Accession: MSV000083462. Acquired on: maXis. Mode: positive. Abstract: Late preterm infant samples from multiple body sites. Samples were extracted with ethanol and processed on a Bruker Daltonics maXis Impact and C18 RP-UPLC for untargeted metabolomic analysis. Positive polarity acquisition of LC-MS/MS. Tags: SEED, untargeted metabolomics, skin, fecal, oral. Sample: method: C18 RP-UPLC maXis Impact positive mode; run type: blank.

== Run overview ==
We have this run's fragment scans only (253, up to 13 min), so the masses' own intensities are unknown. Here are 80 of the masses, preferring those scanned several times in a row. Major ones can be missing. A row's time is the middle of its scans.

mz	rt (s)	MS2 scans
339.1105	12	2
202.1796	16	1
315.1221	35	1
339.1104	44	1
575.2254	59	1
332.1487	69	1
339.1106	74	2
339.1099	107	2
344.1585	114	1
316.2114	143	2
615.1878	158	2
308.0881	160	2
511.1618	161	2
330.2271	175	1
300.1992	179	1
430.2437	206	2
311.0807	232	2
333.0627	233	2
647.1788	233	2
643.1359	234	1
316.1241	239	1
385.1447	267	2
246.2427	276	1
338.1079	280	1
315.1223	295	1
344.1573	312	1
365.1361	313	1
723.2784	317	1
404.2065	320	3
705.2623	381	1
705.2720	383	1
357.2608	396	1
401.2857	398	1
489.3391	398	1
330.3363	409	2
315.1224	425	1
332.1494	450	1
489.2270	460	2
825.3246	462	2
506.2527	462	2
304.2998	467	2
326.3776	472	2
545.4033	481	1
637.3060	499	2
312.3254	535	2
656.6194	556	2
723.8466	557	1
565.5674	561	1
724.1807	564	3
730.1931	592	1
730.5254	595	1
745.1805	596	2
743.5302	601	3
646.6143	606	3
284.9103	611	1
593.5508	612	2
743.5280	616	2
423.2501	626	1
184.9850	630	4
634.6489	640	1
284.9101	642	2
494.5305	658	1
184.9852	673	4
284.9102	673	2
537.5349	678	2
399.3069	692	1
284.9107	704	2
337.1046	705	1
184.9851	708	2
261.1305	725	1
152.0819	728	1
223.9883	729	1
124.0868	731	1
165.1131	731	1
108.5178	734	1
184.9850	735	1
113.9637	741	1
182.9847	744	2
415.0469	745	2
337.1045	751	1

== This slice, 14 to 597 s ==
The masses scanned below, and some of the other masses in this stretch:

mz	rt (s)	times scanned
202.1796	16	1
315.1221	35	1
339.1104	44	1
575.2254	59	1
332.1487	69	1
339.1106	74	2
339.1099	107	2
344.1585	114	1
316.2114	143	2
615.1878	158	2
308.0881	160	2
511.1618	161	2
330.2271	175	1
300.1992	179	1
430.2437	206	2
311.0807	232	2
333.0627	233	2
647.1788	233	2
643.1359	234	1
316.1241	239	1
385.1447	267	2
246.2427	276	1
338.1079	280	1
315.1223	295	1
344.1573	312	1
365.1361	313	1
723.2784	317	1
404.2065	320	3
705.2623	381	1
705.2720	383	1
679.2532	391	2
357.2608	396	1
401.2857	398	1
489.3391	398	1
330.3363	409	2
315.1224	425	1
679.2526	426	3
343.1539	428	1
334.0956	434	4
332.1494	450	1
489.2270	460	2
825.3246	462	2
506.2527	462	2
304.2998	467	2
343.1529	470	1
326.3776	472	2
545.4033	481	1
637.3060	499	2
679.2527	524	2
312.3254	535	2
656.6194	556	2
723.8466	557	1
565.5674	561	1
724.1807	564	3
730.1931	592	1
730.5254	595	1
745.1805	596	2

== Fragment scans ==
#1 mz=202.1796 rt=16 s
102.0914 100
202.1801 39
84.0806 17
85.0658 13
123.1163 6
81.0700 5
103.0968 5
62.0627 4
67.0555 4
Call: [M+H]+ of 4-Hydroxy-1-(2-hydroxyethyl)-2,2,6,6-tetramethylpiperidine (C11H23NO2); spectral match. CC1(C)CC(O)CC(C)(C)N1CCO.
Assigned peaks: 67.0555 C5H7+ | 81.0700 C6H9+ | 84.0806 C5H10N+ tetrahydropyridinium (piperidine type) | 85.0658 C5H9O+ (C6H15NO lost) | 102.0914 C5H12NO+ (C6H12O lost) | 123.1163 C9H15+ | 202.1801 C11H24NO2+ (precursor)

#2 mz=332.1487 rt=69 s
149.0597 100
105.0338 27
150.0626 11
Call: C18H18O5, seen as [M+NH4]+; assigned to Diethylene glycol dibenzoate, O=C(OCCOCCOC(=O)c1ccccc1)c1ccccc1. (p = 0.97).
Candidates for C18H18O5 [M+NH4]+, with the chance of each: Diethylene glycol dibenzoate, O=C(OCCOCCOC(=O)c1ccccc1)c1ccccc1: 97% | something else: 3%
Assigned peaks: 105.0338 C7H5O+ benzoyl | 149.0597 C9H9O2+ (*CCOC(=O)c1ccccc1)

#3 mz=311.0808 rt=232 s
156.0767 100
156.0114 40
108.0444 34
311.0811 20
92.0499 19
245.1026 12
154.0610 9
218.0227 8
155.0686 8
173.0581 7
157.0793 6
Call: [M+H]+ of C12H14N4O4S, probably Sulfadimethoxine, COc1cc(NS(=O)(=O)c2ccc(N)cc2)nc(OC)n1. (p = 0.79).
Candidates for C12H14N4O4S [M+H]+, with the chance of each: Sulfadimethoxine, COc1cc(NS(=O)(=O)c2ccc(N)cc2)nc(OC)n1: 79% | sulphamoprine, COc1cc(OC)nc(NS(=O)(=O)c2ccc(N)cc2)n1: 9% | Sulfadoxine, COc1ncnc(NS(=O)(=O)c2ccc(N)cc2)c1OC: 5% | something else: 7%
Assigned peaks: 92.0499 C6H6N+ (*c1ccc(N)cc1) | 108.0444 C6H6NO+ | 154.0610 C6H8N3O2+ (*Nc1cc(OC)nc(OC)n1) | 156.0114 C6H6NO2S+ (*S(=O)(=O)c1ccc(N)cc1) | 156.0767 C6H10N3O2+ (*Nc1cc(OC)nc(OC)n1) | 218.0227 C6H8N3O4S+ (*S(=O)(=O)Nc1cc(OC)nc(OC)n1) | 245.1026 C12H13N4O2+ (H2O2S lost) | 311.0811 C12H15N4O4S+ (precursor)

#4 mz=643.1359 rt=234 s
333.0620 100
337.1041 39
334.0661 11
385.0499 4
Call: Comes out with scan 3, and the two masses fit one molecule, C12H14N4O4S, as [M+H]+ there and [2M+Na]+ here. That would make the ion C24H28N8NaO8S2+.

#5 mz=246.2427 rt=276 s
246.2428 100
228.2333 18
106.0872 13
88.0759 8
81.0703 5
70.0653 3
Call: The ion is C14H32NO2+. (p = 1.00).
Assigned peaks: 81.0703 C6H9+ | 228.2333 C14H30NO+ (H2O lost) | 246.2428 C14H32NO2+ (precursor)

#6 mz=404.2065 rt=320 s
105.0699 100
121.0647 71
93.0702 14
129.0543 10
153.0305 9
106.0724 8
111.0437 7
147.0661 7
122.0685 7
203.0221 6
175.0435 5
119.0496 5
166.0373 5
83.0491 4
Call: Likely formula C22H26O6 ([M+NH4]+, ion C22H30NO6+). (p = 0.94).
Candidates for C22H26O6 [M+NH4]+, with the chance of each: Cc1ccc(C2OC3COC(c4ccc(C)cc4)OC3C(C(O)CO)O2)cc1: 47% | Cc1ccc(C2OCC(C(O)C(O)C3COC(c4ccc(C)cc4)O3)O2)cc1: 9% | Cc1ccccc1C1OC2COC(c3ccccc3C)OC2C(C(O)CO)O1: 4% | Cc1ccc(C2OCC(C3OC(c4ccc(C)cc4)OC3C(O)CO)O2)cc1: 3% | something else: 37%
Assigned peaks: 83.0491 C5H7O+ | 93.0702 C7H9+ | 105.0699 C8H9+ | 111.0437 C6H7O2+ | 119.0496 C8H7O+ | 121.0647 C8H9O+ | 129.0543 C6H9O3+ | 147.0661 C6H11O4+

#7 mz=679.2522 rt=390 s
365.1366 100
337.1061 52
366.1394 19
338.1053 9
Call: Likely formula C19H20O5 ([2M+Na]+, ion C38H40NaO10+). This ion alone may not settle the call. (p = 0.79)

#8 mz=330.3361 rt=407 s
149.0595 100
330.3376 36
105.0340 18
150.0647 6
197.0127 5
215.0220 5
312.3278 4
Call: The ion is C20H44NO2+.

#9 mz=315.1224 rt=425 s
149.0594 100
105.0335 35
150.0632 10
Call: [M+H]+ of C18H18O5; probably Diethylene glycol dibenzoate, O=C(OCCOCCOC(=O)c1ccccc1)c1ccccc1 or a near isomer. (p = 0.89).
Candidates for C18H18O5 [M+H]+, with the chance of each: Diethylene glycol dibenzoate, O=C(OCCOCCOC(=O)c1ccccc1)c1ccccc1: 42% | something else: 58%
Assigned peaks: 105.0335 C7H5O+ | 149.0594 C9H9O2+ (C9H10O3 lost)

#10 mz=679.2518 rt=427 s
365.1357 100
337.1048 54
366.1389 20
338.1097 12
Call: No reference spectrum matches. Ranked ion formulas (unconfirmed): C40H39O10+ 0.18.

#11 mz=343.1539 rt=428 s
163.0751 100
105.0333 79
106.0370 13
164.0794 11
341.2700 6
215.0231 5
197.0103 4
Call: Tentatively Di(propylene glycol) dibenzoate, CC(COCC(C)OC(=O)c1ccccc1)OC(=O)c1ccccc1 (C20H22O5, [M+H]+). (p = 0.61). Class: Benzene and substituted derivatives.
Candidates for C20H22O5 [M+H]+, with the chance of each: Di(propylene glycol) dibenzoate, CC(COCC(C)OC(=O)c1ccccc1)OC(=O)c1ccccc1: 61% | 2-(2-benzoyloxypropoxy)propyl benzoate, CC(COC(=O)c1ccccc1)OCC(C)OC(=O)c1ccccc1: 11% | 3-(3-benzoyloxypropoxy)propyl benzoate, O=C(OCCCOCCCOC(=O)c1ccccc1)c1ccccc1: 10% | 2-(1-benzoyloxypropan-2-yloxy)propyl benzoate, CC(COC(=O)c1ccccc1)OC(C)COC(=O)c1ccccc1: 9% | something else: 9%
Assigned peaks: 105.0333 C7H5O+ | 163.0751 C10H11O2+ (C10H12O3 lost)

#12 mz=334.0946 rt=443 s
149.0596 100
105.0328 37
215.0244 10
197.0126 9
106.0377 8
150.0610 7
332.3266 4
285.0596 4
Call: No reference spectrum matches. No formula scored well.

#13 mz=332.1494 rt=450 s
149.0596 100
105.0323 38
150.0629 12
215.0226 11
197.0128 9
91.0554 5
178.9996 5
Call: C18H18O5, seen as [M+NH4]+; assigned to Diethylene glycol dibenzoate, O=C(OCCOCCOC(=O)c1ccccc1)c1ccccc1. (p = 0.96).
Candidates for C18H18O5 [M+NH4]+, with the chance of each: Diethylene glycol dibenzoate, O=C(OCCOCCOC(=O)c1ccccc1)c1ccccc1: 96% | something else: 4%
Assigned peaks: 91.0554 C7H7+ | 105.0323 C7H5O+ benzoyl | 149.0596 C9H9O2+ (*CCOC(=O)c1ccccc1)

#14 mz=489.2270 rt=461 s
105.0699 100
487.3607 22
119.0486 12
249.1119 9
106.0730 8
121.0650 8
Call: Best ion formula, uncertain: C30H33O6+. This ion alone may not settle the call. (p = 0.82).
Assigned peaks: 105.0699 C8H9+ | 119.0486 C8H7O+ | 121.0650 C8H9O+ | 249.1119 C14H17O4+

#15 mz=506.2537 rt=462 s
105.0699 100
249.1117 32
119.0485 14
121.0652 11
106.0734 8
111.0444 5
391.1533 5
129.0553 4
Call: [M+NH4]+ of C30H32O6; a weak lead is Cc1ccc(C2OCC(C3OC(c4ccc(C)cc4)OC4COC(c5ccc(C)cc5)OC43)O2)cc1 or something close to it. (p = 0.51).
Candidates for C30H32O6 [M+NH4]+, with the chance of each: Cc1ccc(C2OCC(C3OC(c4ccc(C)cc4)OC4COC(c5ccc(C)cc5)OC43)O2)cc1: 19% | something else: 81%
Assigned peaks: 105.0699 C8H9+ | 111.0444 C6H7O2+ | 119.0485 C8H7O+ | 121.0652 C8H9O+ | 129.0553 C6H9O3+ | 249.1117 C14H17O4+ | 391.1533 C24H23O5+ (C6H13NO lost)

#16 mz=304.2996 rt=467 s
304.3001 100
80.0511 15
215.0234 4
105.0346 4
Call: The ion is C21H38N+. (p = 0.92). Class: Pyridines and derivatives.
Assigned peaks: 80.0511 C5H6N+ | 304.3001 C21H38N+ (precursor)

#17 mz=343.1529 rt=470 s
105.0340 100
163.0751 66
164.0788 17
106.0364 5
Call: Di(propylene glycol) dibenzoate, CC(COCC(C)OC(=O)c1ccccc1)OC(=O)c1ccccc1 or a close isomer (C20H22O5, [M+H]+). (p = 0.90).
Candidates for C20H22O5 [M+H]+, with the chance of each: Di(propylene glycol) dibenzoate, CC(COCC(C)OC(=O)c1ccccc1)OC(=O)c1ccccc1: 30% | 2-(2-benzoyloxypropoxy)propyl benzoate, CC(COC(=O)c1ccccc1)OCC(C)OC(=O)c1ccccc1: 15% | 3-(3-benzoyloxypropoxy)propyl benzoate, O=C(OCCCOCCCOC(=O)c1ccccc1)c1ccccc1: 11% | 2-(1-benzoyloxypropan-2-yloxy)propyl benzoate, CC(COC(=O)c1ccccc1)OC(C)COC(=O)c1ccccc1: 6% | something else: 38%
Assigned peaks: 105.0340 C7H5O+ | 163.0751 C10H11O2+ (C10H12O3 lost)

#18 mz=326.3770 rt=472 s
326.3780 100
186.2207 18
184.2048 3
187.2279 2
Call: Didecyl-dimethylammonium, CCCCCCCCCC[N+](C)(C)CCCCCCCCCC or a close isomer (C22H48N, [M]+). (p = 0.96).
Assigned peaks: 184.2048 C12H26N+ (C10H22 lost) | 186.2207 C12H28N+ (C10H20 lost) | 326.3780 C22H48N+ (precursor)

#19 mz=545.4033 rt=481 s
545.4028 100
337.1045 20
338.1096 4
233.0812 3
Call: Best ion formula, uncertain: C28H58NaO8+. This ion alone may not settle the call.

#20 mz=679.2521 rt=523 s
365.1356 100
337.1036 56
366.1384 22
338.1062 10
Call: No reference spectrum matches. Ranked ion formulas (unconfirmed): C40H39O10+ 0.13.

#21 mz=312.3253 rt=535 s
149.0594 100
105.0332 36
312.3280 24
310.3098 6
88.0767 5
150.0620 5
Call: The ion is C20H42NO+. This scan alone may not settle the call. Much of the strong signal is not assigned to this ion.

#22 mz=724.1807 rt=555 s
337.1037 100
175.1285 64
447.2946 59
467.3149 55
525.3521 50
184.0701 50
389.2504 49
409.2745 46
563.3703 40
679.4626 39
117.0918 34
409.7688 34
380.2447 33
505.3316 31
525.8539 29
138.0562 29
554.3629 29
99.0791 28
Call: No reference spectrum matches. No formula scored well.

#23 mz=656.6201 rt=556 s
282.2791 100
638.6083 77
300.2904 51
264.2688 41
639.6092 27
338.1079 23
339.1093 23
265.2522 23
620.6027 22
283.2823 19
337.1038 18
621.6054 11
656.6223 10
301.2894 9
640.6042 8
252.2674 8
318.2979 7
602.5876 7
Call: Likely formula C40H81NO5 ([M+H]+, ion C40H82NO5+). (p = 0.98). Class: Sphingolipids.
Assigned peaks: 252.2674 C17H34N+ | 264.2688 C18H34N+ | 265.2522 C18H33O+ | 282.2791 C18H36NO+ | 300.2904 C18H38NO2+ | 301.2894 C22H37+ | 318.2979 C18H40NO3+ | 602.5876 C40H76NO2+ (3 H2O lost) | 620.6027 C40H78NO3+ (2 H2O lost) | 638.6083 C40H80NO4+ (H2O lost) | 656.6223 C40H82NO5+ (precursor)

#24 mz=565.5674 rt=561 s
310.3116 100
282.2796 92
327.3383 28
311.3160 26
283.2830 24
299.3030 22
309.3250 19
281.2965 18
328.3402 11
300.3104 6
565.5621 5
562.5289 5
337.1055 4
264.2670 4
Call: [M+H]+ of C36H72N2O2; probably N-[2-(hexadecanoylamino)ethyl]octadecanamide, CCCCCCCCCCCCCCCCCC(=O)NCCNC(=O)CCCCCCCCCCCCCCC or a near isomer. (p = 0.73).
Assigned peaks: 264.2670 C18H34N+ | 281.2965 C18H37N2+ | 282.2796 C18H36NO+ | 299.3030 C18H39N2O+ | 309.3250 C20H41N2+ | 310.3116 C20H40NO+ | 327.3383 C20H43N2O+ | 565.5621 C36H73N2O2+ (precursor)

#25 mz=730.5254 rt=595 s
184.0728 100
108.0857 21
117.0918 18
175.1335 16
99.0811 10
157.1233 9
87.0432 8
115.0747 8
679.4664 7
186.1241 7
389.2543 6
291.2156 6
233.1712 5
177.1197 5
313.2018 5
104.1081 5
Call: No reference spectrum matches. No formula scored well. Fragments with one fitting formula: 104.1081 C5H14NO+, 87.0432 C4H7O2+.

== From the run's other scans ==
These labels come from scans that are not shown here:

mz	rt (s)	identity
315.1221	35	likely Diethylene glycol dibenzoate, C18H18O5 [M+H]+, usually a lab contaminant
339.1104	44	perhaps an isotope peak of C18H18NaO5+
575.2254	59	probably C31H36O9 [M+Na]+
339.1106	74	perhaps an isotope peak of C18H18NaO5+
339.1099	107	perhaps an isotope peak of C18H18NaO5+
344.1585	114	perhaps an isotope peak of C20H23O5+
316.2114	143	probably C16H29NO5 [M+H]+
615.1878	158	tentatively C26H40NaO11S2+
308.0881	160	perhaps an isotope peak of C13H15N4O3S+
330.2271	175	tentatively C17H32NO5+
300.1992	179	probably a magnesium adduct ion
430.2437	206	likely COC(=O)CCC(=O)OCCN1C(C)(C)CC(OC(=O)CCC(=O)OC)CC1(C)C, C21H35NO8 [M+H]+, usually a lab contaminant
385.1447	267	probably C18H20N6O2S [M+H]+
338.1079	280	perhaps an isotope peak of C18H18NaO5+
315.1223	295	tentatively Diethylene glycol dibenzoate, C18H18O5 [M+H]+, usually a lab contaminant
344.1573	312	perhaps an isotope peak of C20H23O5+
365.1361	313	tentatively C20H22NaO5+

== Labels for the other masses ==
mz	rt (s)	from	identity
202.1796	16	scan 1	putatively 4-Hydroxy-1-(2-hydroxyethyl)-2,2,6,6-tetramethylpiperidine, C11H23NO2 [M+H]+, usually a lab contaminant
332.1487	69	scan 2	Diethylene glycol dibenzoate, C18H18O5 [M+NH4]+, usually a lab contaminant
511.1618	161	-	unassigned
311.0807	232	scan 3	likely Sulfadimethoxine, C12H14N4O4S [M+H]+, often an added standard
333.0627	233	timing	probably [M+Na]+ of the molecule that gives 311.0807 (likely Sulfadimethoxine), often an added standard
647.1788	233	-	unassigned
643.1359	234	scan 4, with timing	probably [2M+Na]+ of the molecule that gives 311.0807 (likely Sulfadimethoxine), often an added standard
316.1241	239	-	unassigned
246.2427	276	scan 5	C14H32NO2+
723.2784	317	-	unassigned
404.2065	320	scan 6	probably C22H26O6 [M+NH4]+
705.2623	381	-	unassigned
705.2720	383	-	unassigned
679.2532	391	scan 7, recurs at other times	probably C19H20O5 [2M+Na]+ (perhaps background, or a peak's tail)
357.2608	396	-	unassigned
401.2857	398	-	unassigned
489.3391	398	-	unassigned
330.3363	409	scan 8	probably C20H44NO2+
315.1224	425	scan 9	likely Diethylene glycol dibenzoate or an isomer, C18H18O5 [M+H]+, usually a lab contaminant
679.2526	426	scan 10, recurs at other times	unassigned (perhaps background, or a peak's tail)
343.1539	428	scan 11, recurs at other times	tentatively Di(propylene glycol) dibenzoate, C20H22O5 [M+H]+, usually a lab contaminant (perhaps background, or a peak's tail)
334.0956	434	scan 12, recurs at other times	unassigned (perhaps background, or a peak's tail)
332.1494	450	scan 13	Diethylene glycol dibenzoate, C18H18O5 [M+NH4]+, usually a lab contaminant
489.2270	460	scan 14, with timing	probably [M+H]+ of the molecule that gives 506.2527 (C30H32O6), usually a lab contaminant
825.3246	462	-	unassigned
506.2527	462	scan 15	tentatively Cc1ccc(C2OCC(C3OC(c4ccc(C)cc4)OC4COC(c5ccc(C)cc5)OC43)O2)cc1 or an isomer, C30H32O6 [M+NH4]+, usually a lab contaminant
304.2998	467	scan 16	C21H38N+
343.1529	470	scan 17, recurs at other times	Di(propylene glycol) dibenzoate or an isomer, C20H22O5 [M+H]+, usually a lab contaminant (perhaps background, or a peak's tail)
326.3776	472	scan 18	Didecyl-dimethylammonium or an isomer, C22H48N [M]+, usually a lab contaminant
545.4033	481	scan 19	tentatively C28H58NaO8+
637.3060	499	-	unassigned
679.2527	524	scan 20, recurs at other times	unassigned (perhaps background, or a peak's tail)
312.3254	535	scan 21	probably C20H42NO+ (the spectrum may be mixed)
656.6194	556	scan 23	probably C40H81NO5 [M+H]+
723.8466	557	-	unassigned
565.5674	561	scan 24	likely N-[2-(hexadecanoylamino)ethyl]octadecanamide or an isomer, C36H72N2O2 [M+H]+, usually a lab contaminant
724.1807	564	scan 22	unassigned
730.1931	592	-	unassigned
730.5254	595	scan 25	unassigned
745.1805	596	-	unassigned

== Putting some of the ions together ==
- At 232 s, 3 masses probably come from one molecule, likely Sulfadimethoxine (C12H14N4O4S), often an added standard: 311.0807 [M+H]+, 333.0627 [M+Na]+ and 643.1359 [2M+Na]+.
- At 462 s, 2 masses probably come from one molecule, tentatively Cc1ccc(C2OCC(C3OC(c4ccc(C)cc4)OC4COC(c5ccc(C)cc5)OC43)O2)cc1 or an isomer (C30H32O6), usually a lab contaminant: 506.2527 [M+NH4]+ and 489.2270 [M+H]+.